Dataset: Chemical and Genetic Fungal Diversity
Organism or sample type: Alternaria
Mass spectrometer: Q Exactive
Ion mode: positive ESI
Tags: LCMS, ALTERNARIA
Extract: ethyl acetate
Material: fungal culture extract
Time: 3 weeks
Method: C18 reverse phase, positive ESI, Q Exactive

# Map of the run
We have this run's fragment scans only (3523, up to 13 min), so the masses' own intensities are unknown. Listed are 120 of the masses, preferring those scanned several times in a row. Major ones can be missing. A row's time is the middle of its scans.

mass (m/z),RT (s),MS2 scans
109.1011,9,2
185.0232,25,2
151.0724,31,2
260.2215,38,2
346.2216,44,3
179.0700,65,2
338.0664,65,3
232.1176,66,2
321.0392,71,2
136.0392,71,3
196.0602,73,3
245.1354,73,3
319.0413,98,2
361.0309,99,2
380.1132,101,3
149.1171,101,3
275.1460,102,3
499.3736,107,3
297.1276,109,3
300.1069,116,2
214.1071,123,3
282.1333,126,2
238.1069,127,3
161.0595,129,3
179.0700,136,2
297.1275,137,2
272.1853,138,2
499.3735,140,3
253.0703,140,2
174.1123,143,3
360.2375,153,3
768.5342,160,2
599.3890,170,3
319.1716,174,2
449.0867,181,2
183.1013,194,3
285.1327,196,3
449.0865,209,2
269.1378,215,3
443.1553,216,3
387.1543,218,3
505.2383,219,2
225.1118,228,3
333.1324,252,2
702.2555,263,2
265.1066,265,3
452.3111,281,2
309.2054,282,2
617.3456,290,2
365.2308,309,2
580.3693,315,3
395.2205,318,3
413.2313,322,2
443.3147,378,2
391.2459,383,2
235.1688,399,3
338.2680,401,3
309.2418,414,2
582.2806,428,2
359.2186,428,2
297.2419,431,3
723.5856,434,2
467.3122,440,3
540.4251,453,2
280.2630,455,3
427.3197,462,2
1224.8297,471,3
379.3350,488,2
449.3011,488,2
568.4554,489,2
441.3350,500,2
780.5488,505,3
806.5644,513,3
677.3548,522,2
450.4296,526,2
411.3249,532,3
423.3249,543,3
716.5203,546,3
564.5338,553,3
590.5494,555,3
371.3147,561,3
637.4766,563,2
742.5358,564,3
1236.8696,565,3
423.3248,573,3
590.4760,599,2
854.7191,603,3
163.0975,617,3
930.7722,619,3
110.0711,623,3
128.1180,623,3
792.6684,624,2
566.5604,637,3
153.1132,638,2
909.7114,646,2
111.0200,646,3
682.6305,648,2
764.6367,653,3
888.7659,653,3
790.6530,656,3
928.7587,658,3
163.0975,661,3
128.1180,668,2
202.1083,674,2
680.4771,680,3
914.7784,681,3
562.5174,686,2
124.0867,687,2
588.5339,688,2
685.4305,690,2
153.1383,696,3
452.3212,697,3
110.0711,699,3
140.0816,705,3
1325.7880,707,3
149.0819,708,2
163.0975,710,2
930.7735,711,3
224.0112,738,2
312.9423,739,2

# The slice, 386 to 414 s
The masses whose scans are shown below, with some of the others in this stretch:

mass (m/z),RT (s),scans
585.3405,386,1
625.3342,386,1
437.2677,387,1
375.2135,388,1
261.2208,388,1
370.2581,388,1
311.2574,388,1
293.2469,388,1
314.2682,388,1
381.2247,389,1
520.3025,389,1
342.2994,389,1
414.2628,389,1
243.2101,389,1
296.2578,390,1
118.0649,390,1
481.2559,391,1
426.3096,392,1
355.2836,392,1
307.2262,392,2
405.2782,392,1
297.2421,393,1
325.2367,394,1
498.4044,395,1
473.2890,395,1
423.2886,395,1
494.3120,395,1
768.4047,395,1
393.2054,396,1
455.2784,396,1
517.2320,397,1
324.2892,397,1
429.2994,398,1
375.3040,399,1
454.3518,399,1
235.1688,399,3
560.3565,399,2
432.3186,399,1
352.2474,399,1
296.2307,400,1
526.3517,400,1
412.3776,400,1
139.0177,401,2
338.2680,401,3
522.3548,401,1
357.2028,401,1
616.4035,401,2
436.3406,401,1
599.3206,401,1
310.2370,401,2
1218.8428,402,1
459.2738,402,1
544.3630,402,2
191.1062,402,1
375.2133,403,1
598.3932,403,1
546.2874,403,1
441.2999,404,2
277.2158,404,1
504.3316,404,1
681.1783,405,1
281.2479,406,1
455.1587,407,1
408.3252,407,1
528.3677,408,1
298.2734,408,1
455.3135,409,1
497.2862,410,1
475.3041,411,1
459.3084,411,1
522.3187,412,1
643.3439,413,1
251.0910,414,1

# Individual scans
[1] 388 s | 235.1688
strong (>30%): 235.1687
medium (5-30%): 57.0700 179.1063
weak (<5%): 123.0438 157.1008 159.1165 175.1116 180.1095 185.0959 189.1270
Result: Composition C15H23O2+; not identified further.
Assigned peaks: 235.1687 C15H23O2+ precursor; 179.1063 C11H15O2+ (loss of C4H8); 175.1116 C12H15O+ (loss of C3H8O); 159.1165 C12H15+ (loss of C3H8O2); 123.0438 C7H7O2+; 57.0700 C4H9+

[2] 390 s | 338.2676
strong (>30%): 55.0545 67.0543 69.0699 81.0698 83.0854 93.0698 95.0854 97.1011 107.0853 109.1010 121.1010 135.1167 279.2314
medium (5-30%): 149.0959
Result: Composition C20H36NO3+; not identified further.
Assigned peaks: 279.2314 C18H31O2+ (loss of C2H5NO); 149.0959 C10H13O+; 135.1167 C10H15+; 121.1010 C9H13+; 109.1010 C8H13+; 107.0853 C8H11+; 97.1011 C7H13+; 95.0854 C7H11+; 93.0698 C7H9+; 83.0854 C6H11+; 81.0698 C6H9+; 69.0699 C5H9+; 67.0543 C5H7+; 55.0545 C4H7+

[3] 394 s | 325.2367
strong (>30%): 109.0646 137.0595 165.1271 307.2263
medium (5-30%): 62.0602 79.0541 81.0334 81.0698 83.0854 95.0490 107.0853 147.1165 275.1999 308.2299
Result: Composition C19H33O4+; not identified further.
Assigned peaks: 307.2263 C19H31O3+ (loss of H2O); 275.1999 C18H27O2+; 165.1271 C11H17O+; 147.1165 C11H15+; 137.0595 C8H9O2+; 109.0646 C7H9O+; 107.0853 C8H11+; 95.0490 C6H7O+; 83.0854 C6H11+; 81.0698 C6H9+; 81.0334 C5H5O+; 79.0541 C6H7+

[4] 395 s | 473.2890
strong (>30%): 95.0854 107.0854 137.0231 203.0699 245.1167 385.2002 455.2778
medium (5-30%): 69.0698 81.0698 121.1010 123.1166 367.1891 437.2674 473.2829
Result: Composition C28H41O6+; not identified further.
Assigned peaks: 455.2778 C28H39O5+ (loss of H2O); 437.2674 C28H37O4+ (loss of 2 H2O); 385.2002 C23H29O5+ (loss of C5H12O); 245.1167 C15H17O3+; 203.0699 C12H11O3+; 137.0231 C7H5O3+; 123.1166 C9H15+; 121.1010 C9H13+; 107.0854 C8H11+; 95.0854 C7H11+; 81.0698 C6H9+; 69.0698 C5H9+

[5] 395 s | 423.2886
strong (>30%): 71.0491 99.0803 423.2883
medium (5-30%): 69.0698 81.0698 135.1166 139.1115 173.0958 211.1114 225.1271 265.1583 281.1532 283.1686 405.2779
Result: Composition C28H39O3+; not identified further.
Assigned peaks: 423.2883 C28H39O3+ precursor; 405.2779 C28H37O2+ (loss of H2O); 283.1686 C19H23O2+; 281.1532 C19H21O2+; 265.1583 C19H21O+; 225.1271 C16H17O+; 211.1114 C15H15O+; 173.0958 C12H13O+; 139.1115 C9H15O+; 135.1166 C10H15+; 99.0803 C6H11O+; 81.0698 C6H9+; 71.0491 C4H7O+; 69.0698 C5H9+

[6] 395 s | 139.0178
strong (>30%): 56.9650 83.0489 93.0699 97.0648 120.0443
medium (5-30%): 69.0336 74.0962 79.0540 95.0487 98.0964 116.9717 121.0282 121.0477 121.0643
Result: Reads as calcium adduct ion (CaC4H7N2O+). A better scan would help confirm this.

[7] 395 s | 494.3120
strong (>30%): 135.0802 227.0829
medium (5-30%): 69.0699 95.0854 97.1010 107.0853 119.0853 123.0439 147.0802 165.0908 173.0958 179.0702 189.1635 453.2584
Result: Fragments with one fitting formula: 165.0908 C10H13O2+, 135.0802 C9H11O+, 123.0439 C7H7O2+, 119.0853 C9H11+, 107.0853 C8H11+, 97.1010 C7H13+, 95.0854 C7H11+, 69.0699 C5H9+.

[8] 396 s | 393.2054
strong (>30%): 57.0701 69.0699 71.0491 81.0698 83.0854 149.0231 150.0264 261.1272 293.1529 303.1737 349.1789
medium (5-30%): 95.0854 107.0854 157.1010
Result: The ion is best explained as C25H29O4+.
Assigned peaks: 349.1789 C23H25O3+ (loss of C2H4O); 303.1737 C22H23O+ (loss of C3H6O3); 293.1529 C20H21O2+; 261.1272 C19H17O+; 157.1010 C12H13+; 149.0231 C8H5O3+; 107.0854 C8H11+; 95.0854 C7H11+; 83.0854 C6H11+; 81.0698 C6H9+; 71.0491 C4H7O+; 69.0699 C5H9+; 57.0701 C4H9+

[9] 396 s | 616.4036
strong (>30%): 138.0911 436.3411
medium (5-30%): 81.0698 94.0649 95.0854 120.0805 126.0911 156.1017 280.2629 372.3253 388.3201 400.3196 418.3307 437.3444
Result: Ion C32H58NO10+, likely [M+H]+ of C32H57NO10; structure open.
Assigned peaks: 436.3411 C26H46NO4+; 418.3307 C26H44NO3+; 388.3201 C25H42NO2+; 372.3253 C25H42NO+; 280.2629 C18H34NO+; 156.1017 C8H14NO2+; 138.0911 C8H12NO+; 126.0911 C7H12NO+; 120.0805 C8H10N+; 95.0854 C7H11+; 94.0649 C6H8N+; 81.0698 C6H9+

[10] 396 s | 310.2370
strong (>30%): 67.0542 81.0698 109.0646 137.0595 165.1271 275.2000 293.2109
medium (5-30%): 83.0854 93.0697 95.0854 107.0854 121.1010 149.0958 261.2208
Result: Composition C18H32NO3+; not identified further.
Assigned peaks: 293.2109 C18H29O3+ (loss of NH3); 275.2000 C18H27O2+ (loss of H2O + NH3); 165.1271 C11H17O+; 149.0958 C10H13O+; 137.0595 C8H9O2+; 121.1010 C9H13+; 109.0646 C7H9O+; 107.0854 C8H11+; 95.0854 C7H11+; 93.0697 C7H9+; 83.0854 C6H11+; 81.0698 C6H9+; 67.0542 C5H7+

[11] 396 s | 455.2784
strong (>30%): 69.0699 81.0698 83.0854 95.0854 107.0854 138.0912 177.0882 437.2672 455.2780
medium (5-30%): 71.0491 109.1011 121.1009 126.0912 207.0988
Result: Composition C28H39O5+; not identified further. A better scan would help confirm this.
Assigned peaks: 455.2780 C28H39O5+ precursor; 437.2672 C28H37O4+ (loss of H2O); 121.1009 C9H13+; 109.1011 C8H13+; 107.0854 C8H11+; 95.0854 C7H11+; 83.0854 C6H11+; 81.0698 C6H9+; 71.0491 C4H7O+; 69.0699 C5H9+

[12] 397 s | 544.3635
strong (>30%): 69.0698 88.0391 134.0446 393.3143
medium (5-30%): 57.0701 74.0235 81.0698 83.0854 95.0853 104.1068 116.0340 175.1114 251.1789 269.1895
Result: Ion formula probably C32H50NO6+. Another ion of the same compound would help confirm this.
Assigned peaks: 393.3143 C28H41O+; 269.1895 C19H25O+; 251.1789 C19H23+; 175.1114 C12H15O+; 134.0446 C4H8NO4+; 116.0340 C4H6NO3+; 104.1068 C5H14NO+; 95.0853 C7H11+; 88.0391 C3H6NO2+; 83.0854 C6H11+; 81.0698 C6H9+; 74.0235 C2H4NO2+; 69.0698 C5H9+; 57.0701 C4H9+

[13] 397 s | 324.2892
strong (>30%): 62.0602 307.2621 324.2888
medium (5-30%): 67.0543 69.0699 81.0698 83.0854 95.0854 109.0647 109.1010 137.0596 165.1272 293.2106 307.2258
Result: Level 3: NAE 18:2 | C20H37NO2 | [M+H]+. Double-bond position and branching are not determined.
Assigned peaks: 324.2888 C20H38NO2+ precursor; 307.2621 C20H35O2+ (loss of NH3); 165.1272 C11H17O+; 137.0596 C8H9O2+; 109.1010 C8H13+; 109.0647 C7H9O+; 95.0854 C7H11+; 83.0854 C6H11+; 81.0698 C6H9+; 69.0699 C5H9+; 67.0543 C5H7+; 62.0602 C2H8NO+

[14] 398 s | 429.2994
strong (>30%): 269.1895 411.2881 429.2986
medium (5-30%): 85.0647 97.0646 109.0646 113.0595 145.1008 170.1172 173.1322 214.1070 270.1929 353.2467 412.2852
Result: Composition C27H41O4+; not identified further.
Assigned peaks: 429.2986 C27H41O4+ precursor; 411.2881 C27H39O3+ (loss of H2O); 353.2467 C24H33O2+ (loss of C3H8O2); 269.1895 C19H25O+; 173.1322 C13H17+; 145.1008 C11H13+; 113.0595 C6H9O2+; 109.0646 C7H9O+; 97.0646 C6H9O+; 85.0647 C5H9O+

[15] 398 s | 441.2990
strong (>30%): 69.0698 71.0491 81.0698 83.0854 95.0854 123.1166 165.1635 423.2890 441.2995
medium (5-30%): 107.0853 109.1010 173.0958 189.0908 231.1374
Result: Composition C28H41O4+; not identified further.
Assigned peaks: 441.2995 C28H41O4+ precursor; 423.2890 C28H39O3+ (loss of H2O); 231.1374 C15H19O2+; 189.0908 C12H13O2+; 173.0958 C12H13O+; 165.1635 C12H21+; 123.1166 C9H15+; 109.1010 C8H13+; 107.0853 C8H11+; 95.0854 C7H11+; 83.0854 C6H11+; 81.0698 C6H9+; 71.0491 C4H7O+; 69.0698 C5H9+

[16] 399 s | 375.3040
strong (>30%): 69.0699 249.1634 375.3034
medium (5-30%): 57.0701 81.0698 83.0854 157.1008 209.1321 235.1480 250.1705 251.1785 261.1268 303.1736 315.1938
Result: Composition C28H39+; not identified further.
Assigned peaks: 375.3034 C28H39+ precursor; 251.1785 C19H23+; 250.1705 C19H22+•; 249.1634 C19H21+; 235.1480 C18H19+; 209.1321 C16H17+; 157.1008 C12H13+; 83.0854 C6H11+; 81.0698 C6H9+; 69.0699 C5H9+; 57.0701 C4H9+

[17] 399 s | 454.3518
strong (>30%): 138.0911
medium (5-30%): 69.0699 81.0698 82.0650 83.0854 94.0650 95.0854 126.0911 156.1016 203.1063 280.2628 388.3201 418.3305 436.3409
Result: Composition C26H48NO5+; not identified further.
Assigned peaks: 436.3409 C26H46NO4+ (loss of H2O); 418.3305 C26H44NO3+ (loss of 2 H2O); 388.3201 C25H42NO2+; 280.2628 C18H34NO+; 203.1063 C13H15O2+; 156.1016 C8H14NO2+; 138.0911 C8H12NO+; 126.0911 C7H12NO+; 95.0854 C7H11+; 94.0650 C6H8N+; 83.0854 C6H11+; 82.0650 C5H8N+; 81.0698 C6H9+; 69.0699 C5H9+

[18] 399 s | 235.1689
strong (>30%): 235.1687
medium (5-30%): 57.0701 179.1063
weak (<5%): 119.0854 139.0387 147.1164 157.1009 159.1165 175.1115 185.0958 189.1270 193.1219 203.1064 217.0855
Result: Tentatively 3,5-Ditert-butyl-4-hydroxybenzaldehyde, CC(C)(C)c1cc(C=O)cc(C(C)(C)C)c1O (C15H22O2, [M+H]+).
Structure candidates for C15H22O2 [M+H]+, most likely first: 3,5-Ditert-butyl-4-hydroxybenzaldehyde, CC(C)(C)c1cc(C=O)cc(C(C)(C)C)c1O: 0.70; 3,5-Di-tert-butylsalicylaldehyde, CC(C)(C)c1cc(C=O)c(O)c(C(C)(C)C)c1: 0.18; other: 0.12
Assigned peaks: 235.1687 C15H23O2+ precursor; 193.1219 C12H17O2+ (loss of C3H6); 189.1270 C13H17O+ (loss of C2H6O); 179.1063 C11H15O2+ (loss of C4H8); 175.1115 C12H15O+ (loss of C3H8O); 159.1165 C12H15+ (loss of C3H8O2); 157.1009 C12H13+; 147.1164 C11H15+ (loss of C4H8O2); 119.0854 C9H11+; 57.0701 C4H9+

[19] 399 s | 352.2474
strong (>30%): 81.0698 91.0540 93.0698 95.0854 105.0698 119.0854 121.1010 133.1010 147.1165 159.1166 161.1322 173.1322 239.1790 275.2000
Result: Ion C20H34NO4+, likely [M+NH4]+ of C20H30O4; structure open.
Assigned peaks: 275.2000 C18H27O2+ (loss of C2H7NO2); 239.1790 C18H23+; 173.1322 C13H17+; 161.1322 C12H17+; 159.1166 C12H15+; 147.1165 C11H15+; 133.1010 C10H13+; 121.1010 C9H13+; 119.0854 C9H11+; 105.0698 C8H9+; 95.0854 C7H11+; 93.0698 C7H9+; 91.0540 C7H7+; 81.0698 C6H9+

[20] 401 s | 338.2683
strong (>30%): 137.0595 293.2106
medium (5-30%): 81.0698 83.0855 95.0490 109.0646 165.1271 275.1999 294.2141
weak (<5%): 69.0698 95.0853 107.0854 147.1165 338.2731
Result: Composition C20H36NO3+; not identified further.
Assigned peaks: 293.2106 C18H29O3+ (loss of C2H7N); 275.1999 C18H27O2+; 165.1271 C11H17O+; 147.1165 C11H15+; 137.0595 C8H9O2+; 109.0646 C7H9O+; 107.0854 C8H11+; 95.0853 C7H11+; 95.0490 C6H7O+; 83.0855 C6H11+; 81.0698 C6H9+

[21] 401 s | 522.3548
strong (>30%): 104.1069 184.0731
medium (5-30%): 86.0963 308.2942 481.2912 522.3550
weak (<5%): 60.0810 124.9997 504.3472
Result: Composition C26H53NO7P+; not identified further. Class: Glycerophospholipids.
Assigned peaks: 522.3550 C26H53NO7P+ precursor; 308.2942 C20H38NO+; 184.0731 C5H15NO4P+; 104.1069 C5H14NO+; 86.0963 C5H12N+

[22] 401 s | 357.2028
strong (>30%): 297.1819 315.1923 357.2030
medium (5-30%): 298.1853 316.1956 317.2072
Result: Comes out with scan 19, and the two masses fit one molecule, C20H30O4, as [M+NH4]+ there and [M+Na]+ here. That would make the ion C20H30NaO4+.
Assigned peaks: 357.2030 C20H30NaO4+ precursor; 315.1923 C18H28NaO3+ (loss of C2H2O); 297.1819 C18H26NaO2+ (loss of C2H4O2)

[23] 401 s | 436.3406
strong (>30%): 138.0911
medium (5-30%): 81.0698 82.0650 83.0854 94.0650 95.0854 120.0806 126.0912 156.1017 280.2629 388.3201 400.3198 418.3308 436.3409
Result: Ion formula probably C26H46NO4+.
Assigned peaks: 436.3409 C26H46NO4+ precursor; 418.3308 C26H44NO3+ (loss of H2O); 400.3198 C26H42NO2+ (loss of 2 H2O); 388.3201 C25H42NO2+ (loss of CH4O2); 280.2629 C18H34NO+; 156.1017 C8H14NO2+; 138.0911 C8H12NO+; 126.0912 C7H12NO+; 120.0806 C8H10N+; 95.0854 C7H11+; 94.0650 C6H8N+; 83.0854 C6H11+; 82.0650 C5H8N+; 81.0698 C6H9+

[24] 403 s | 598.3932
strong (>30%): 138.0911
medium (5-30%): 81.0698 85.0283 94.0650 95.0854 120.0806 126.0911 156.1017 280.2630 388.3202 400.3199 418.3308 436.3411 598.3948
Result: Elutes with scan 9, and the two masses fit one molecule, C32H57NO10, as [M+H]+ there and [M+H-H2O]+ here. The ion is then C32H56NO9+.
Assigned peaks: 598.3948 C32H56NO9+ precursor; 436.3411 C26H46NO4+; 418.3308 C26H44NO3+; 400.3199 C26H42NO2+; 388.3202 C25H42NO2+; 280.2630 C18H34NO+; 156.1017 C8H14NO2+; 138.0911 C8H12NO+; 126.0911 C7H12NO+; 120.0806 C8H10N+; 95.0854 C7H11+; 94.0650 C6H8N+; 85.0283 C4H5O2+; 81.0698 C6H9+

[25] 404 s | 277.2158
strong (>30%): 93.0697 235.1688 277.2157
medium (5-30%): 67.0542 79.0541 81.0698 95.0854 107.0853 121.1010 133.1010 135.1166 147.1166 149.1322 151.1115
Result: Composition C18H29O2+; not identified further.
Assigned peaks: 277.2157 C18H29O2+ precursor; 235.1688 C15H23O2+ (loss of C3H6); 151.1115 C10H15O+; 149.1322 C11H17+; 147.1166 C11H15+; 135.1166 C10H15+; 133.1010 C10H13+; 121.1010 C9H13+; 107.0853 C8H11+; 95.0854 C7H11+; 93.0697 C7H9+; 81.0698 C6H9+; 79.0541 C6H7+; 67.0542 C5H7+

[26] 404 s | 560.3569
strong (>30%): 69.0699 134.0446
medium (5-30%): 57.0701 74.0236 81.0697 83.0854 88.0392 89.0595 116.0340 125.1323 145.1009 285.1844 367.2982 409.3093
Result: Ion C32H50NO7+, likely [M+H]+ of C32H49NO7; structure open.
Assigned peaks: 409.3093 C28H41O2+; 367.2982 C26H39O+; 285.1844 C19H25O2+; 145.1009 C11H13+; 134.0446 C4H8NO4+; 125.1323 C9H17+; 116.0340 C4H6NO3+; 88.0392 C3H6NO2+; 83.0854 C6H11+; 81.0697 C6H9+; 74.0236 C2H4NO2+; 69.0699 C5H9+; 57.0701 C4H9+

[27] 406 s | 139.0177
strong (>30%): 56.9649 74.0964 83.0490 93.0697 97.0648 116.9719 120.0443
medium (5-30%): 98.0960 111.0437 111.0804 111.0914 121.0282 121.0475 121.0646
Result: Reads as calcium adduct ion (CaC4H7N2O+). A better scan would help confirm this.

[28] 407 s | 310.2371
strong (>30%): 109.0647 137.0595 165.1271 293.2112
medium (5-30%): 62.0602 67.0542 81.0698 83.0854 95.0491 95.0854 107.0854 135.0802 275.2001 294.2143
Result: Composition C18H32NO3+; not identified further.
Assigned peaks: 293.2112 C18H29O3+ (loss of NH3); 275.2001 C18H27O2+ (loss of H2O + NH3); 165.1271 C11H17O+; 137.0595 C8H9O2+; 135.0802 C9H11O+; 109.0647 C7H9O+; 107.0854 C8H11+; 95.0854 C7H11+; 95.0491 C6H7O+; 83.0854 C6H11+; 81.0698 C6H9+; 67.0542 C5H7+

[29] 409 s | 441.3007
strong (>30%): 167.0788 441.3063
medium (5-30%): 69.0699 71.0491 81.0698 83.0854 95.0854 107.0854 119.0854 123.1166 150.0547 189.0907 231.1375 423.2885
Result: Fragments with one fitting formula: 123.1166 C9H15+, 119.0854 C9H11+, 107.0854 C8H11+, 95.0854 C7H11+, 83.0854 C6H11+, 81.0698 C6H9+, 71.0491 C4H7O+, 69.0699 C5H9+.

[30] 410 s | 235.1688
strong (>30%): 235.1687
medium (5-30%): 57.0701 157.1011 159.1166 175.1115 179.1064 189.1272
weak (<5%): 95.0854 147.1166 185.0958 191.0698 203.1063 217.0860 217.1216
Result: Composition C15H23O2+; not identified further.
Assigned peaks: 235.1687 C15H23O2+ precursor; 189.1272 C13H17O+ (loss of C2H6O); 179.1064 C11H15O2+ (loss of C4H8); 175.1115 C12H15O+ (loss of C3H8O); 159.1166 C12H15+ (loss of C3H8O2); 157.1011 C12H13+; 147.1166 C11H15+ (loss of C4H8O2); 95.0854 C7H11+; 57.0701 C4H9+

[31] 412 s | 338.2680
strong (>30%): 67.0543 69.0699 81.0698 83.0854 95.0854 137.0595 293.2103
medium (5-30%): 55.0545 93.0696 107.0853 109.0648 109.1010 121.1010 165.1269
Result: Composition C20H36NO3+; not identified further.
Assigned peaks: 293.2103 C18H29O3+ (loss of C2H7N); 165.1269 C11H17O+; 137.0595 C8H9O2+; 121.1010 C9H13+; 109.1010 C8H13+; 109.0648 C7H9O+; 107.0853 C8H11+; 95.0854 C7H11+; 93.0696 C7H9+; 83.0854 C6H11+; 81.0698 C6H9+; 69.0699 C5H9+; 67.0543 C5H7+; 55.0545 C4H7+

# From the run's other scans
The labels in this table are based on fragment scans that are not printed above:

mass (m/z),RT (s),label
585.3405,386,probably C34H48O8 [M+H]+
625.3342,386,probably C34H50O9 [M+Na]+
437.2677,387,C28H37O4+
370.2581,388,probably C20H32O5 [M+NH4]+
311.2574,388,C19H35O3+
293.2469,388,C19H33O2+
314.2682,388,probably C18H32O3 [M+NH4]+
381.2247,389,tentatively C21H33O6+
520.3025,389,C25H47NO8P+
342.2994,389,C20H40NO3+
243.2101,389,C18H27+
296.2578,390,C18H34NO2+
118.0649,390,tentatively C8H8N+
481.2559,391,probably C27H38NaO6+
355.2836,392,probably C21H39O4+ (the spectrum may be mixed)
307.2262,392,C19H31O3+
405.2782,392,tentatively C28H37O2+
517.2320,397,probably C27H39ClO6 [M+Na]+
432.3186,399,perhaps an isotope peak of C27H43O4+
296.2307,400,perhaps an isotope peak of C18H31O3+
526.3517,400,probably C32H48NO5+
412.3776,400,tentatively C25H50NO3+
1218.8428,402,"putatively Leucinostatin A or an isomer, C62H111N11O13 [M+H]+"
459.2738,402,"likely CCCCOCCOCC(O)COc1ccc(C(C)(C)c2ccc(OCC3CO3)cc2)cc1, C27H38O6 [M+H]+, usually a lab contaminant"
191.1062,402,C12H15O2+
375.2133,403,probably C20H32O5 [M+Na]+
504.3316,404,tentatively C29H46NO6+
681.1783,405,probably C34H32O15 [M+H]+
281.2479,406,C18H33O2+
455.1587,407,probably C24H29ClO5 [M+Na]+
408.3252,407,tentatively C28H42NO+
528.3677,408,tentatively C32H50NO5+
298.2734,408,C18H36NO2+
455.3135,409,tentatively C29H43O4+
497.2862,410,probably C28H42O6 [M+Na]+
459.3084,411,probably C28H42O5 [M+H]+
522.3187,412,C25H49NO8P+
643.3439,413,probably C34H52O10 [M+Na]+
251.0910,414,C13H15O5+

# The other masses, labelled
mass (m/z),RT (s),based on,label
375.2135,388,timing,probably [M+Na]+ of the molecule that gives 370.2581 (C20H32O5)
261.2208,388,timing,probably [M+H-2H2O]+ of the molecule that gives 314.2682 (C18H32O3)
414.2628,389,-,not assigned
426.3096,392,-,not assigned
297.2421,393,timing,probably [M+H]+ of the molecule that gives 314.2682 (C18H32O3)
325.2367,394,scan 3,C19H33O4+
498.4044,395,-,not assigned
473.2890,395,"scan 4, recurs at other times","C28H41O6+ (perhaps background, or a peak's tail)"
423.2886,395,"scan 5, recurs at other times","C28H39O3+ (perhaps background, or a peak's tail)"
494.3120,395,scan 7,not assigned
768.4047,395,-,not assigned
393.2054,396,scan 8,C25H29O4+
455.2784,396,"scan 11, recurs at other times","probably C28H39O5+ (perhaps background, or a peak's tail)"
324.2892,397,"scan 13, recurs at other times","NAE 18:2, C20H37NO2 [M+H]+ (perhaps background, or a peak's tail)"
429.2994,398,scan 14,C27H41O4+
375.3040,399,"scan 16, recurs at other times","C28H39+ (perhaps background, or a peak's tail)"
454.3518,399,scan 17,C26H48NO5+
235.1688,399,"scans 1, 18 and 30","tentatively 3,5-Ditert-butyl-4-hydroxybenzaldehyde, C15H22O2 [M+H]+, usually a lab contaminant"
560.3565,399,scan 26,probably C32H49NO7 [M+H]+
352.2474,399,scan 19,probably C20H30O4 [M+NH4]+
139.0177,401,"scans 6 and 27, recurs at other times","probably a calcium adduct ion (perhaps background, or a peak's tail)"
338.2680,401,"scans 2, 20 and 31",C20H36NO3+
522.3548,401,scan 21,C26H53NO7P+
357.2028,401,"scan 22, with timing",probably [M+Na]+ of the molecule that gives 352.2474 (C20H30O4)
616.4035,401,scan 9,probably C32H57NO10 [M+H]+
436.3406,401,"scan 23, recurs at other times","tentatively C26H46NO4+ (perhaps background, or a peak's tail)"
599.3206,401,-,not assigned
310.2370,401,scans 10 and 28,C18H32NO3+
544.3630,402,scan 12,tentatively C32H50NO6+
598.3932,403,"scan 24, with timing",probably [M+H-H2O]+ of the molecule that gives 616.4035 (C32H57NO10)
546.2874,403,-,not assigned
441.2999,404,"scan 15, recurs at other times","C28H41O4+ (perhaps background, or a peak's tail)"
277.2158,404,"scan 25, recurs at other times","C18H29O2+ (perhaps background, or a peak's tail)"
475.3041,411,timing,probably [M+H]+ of the molecule that gives 497.2862 (C28H42O6)

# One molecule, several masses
- At 388 s, 2 masses probably come from one molecule, C20H32O5: 370.2581 [M+NH4]+ and 375.2135 [M+Na]+.
- At 388 s, 3 masses probably come from one molecule, C18H32O3: 314.2682 [M+NH4]+, 297.2421 [M+H]+ and 261.2208 [M+H-2H2O]+.
- At 399 s, 2 masses probably come from one molecule, C20H30O4: 352.2474 [M+NH4]+ and 357.2028 [M+Na]+.
- At 401 s, 2 masses probably come from one molecule, C32H57NO10: 616.4035 [M+H]+ and 598.3932 [M+H-H2O]+.
- At 410 s, 2 masses probably come from one molecule, C28H42O6: 497.2862 [M+Na]+ and 475.3041 [M+H]+.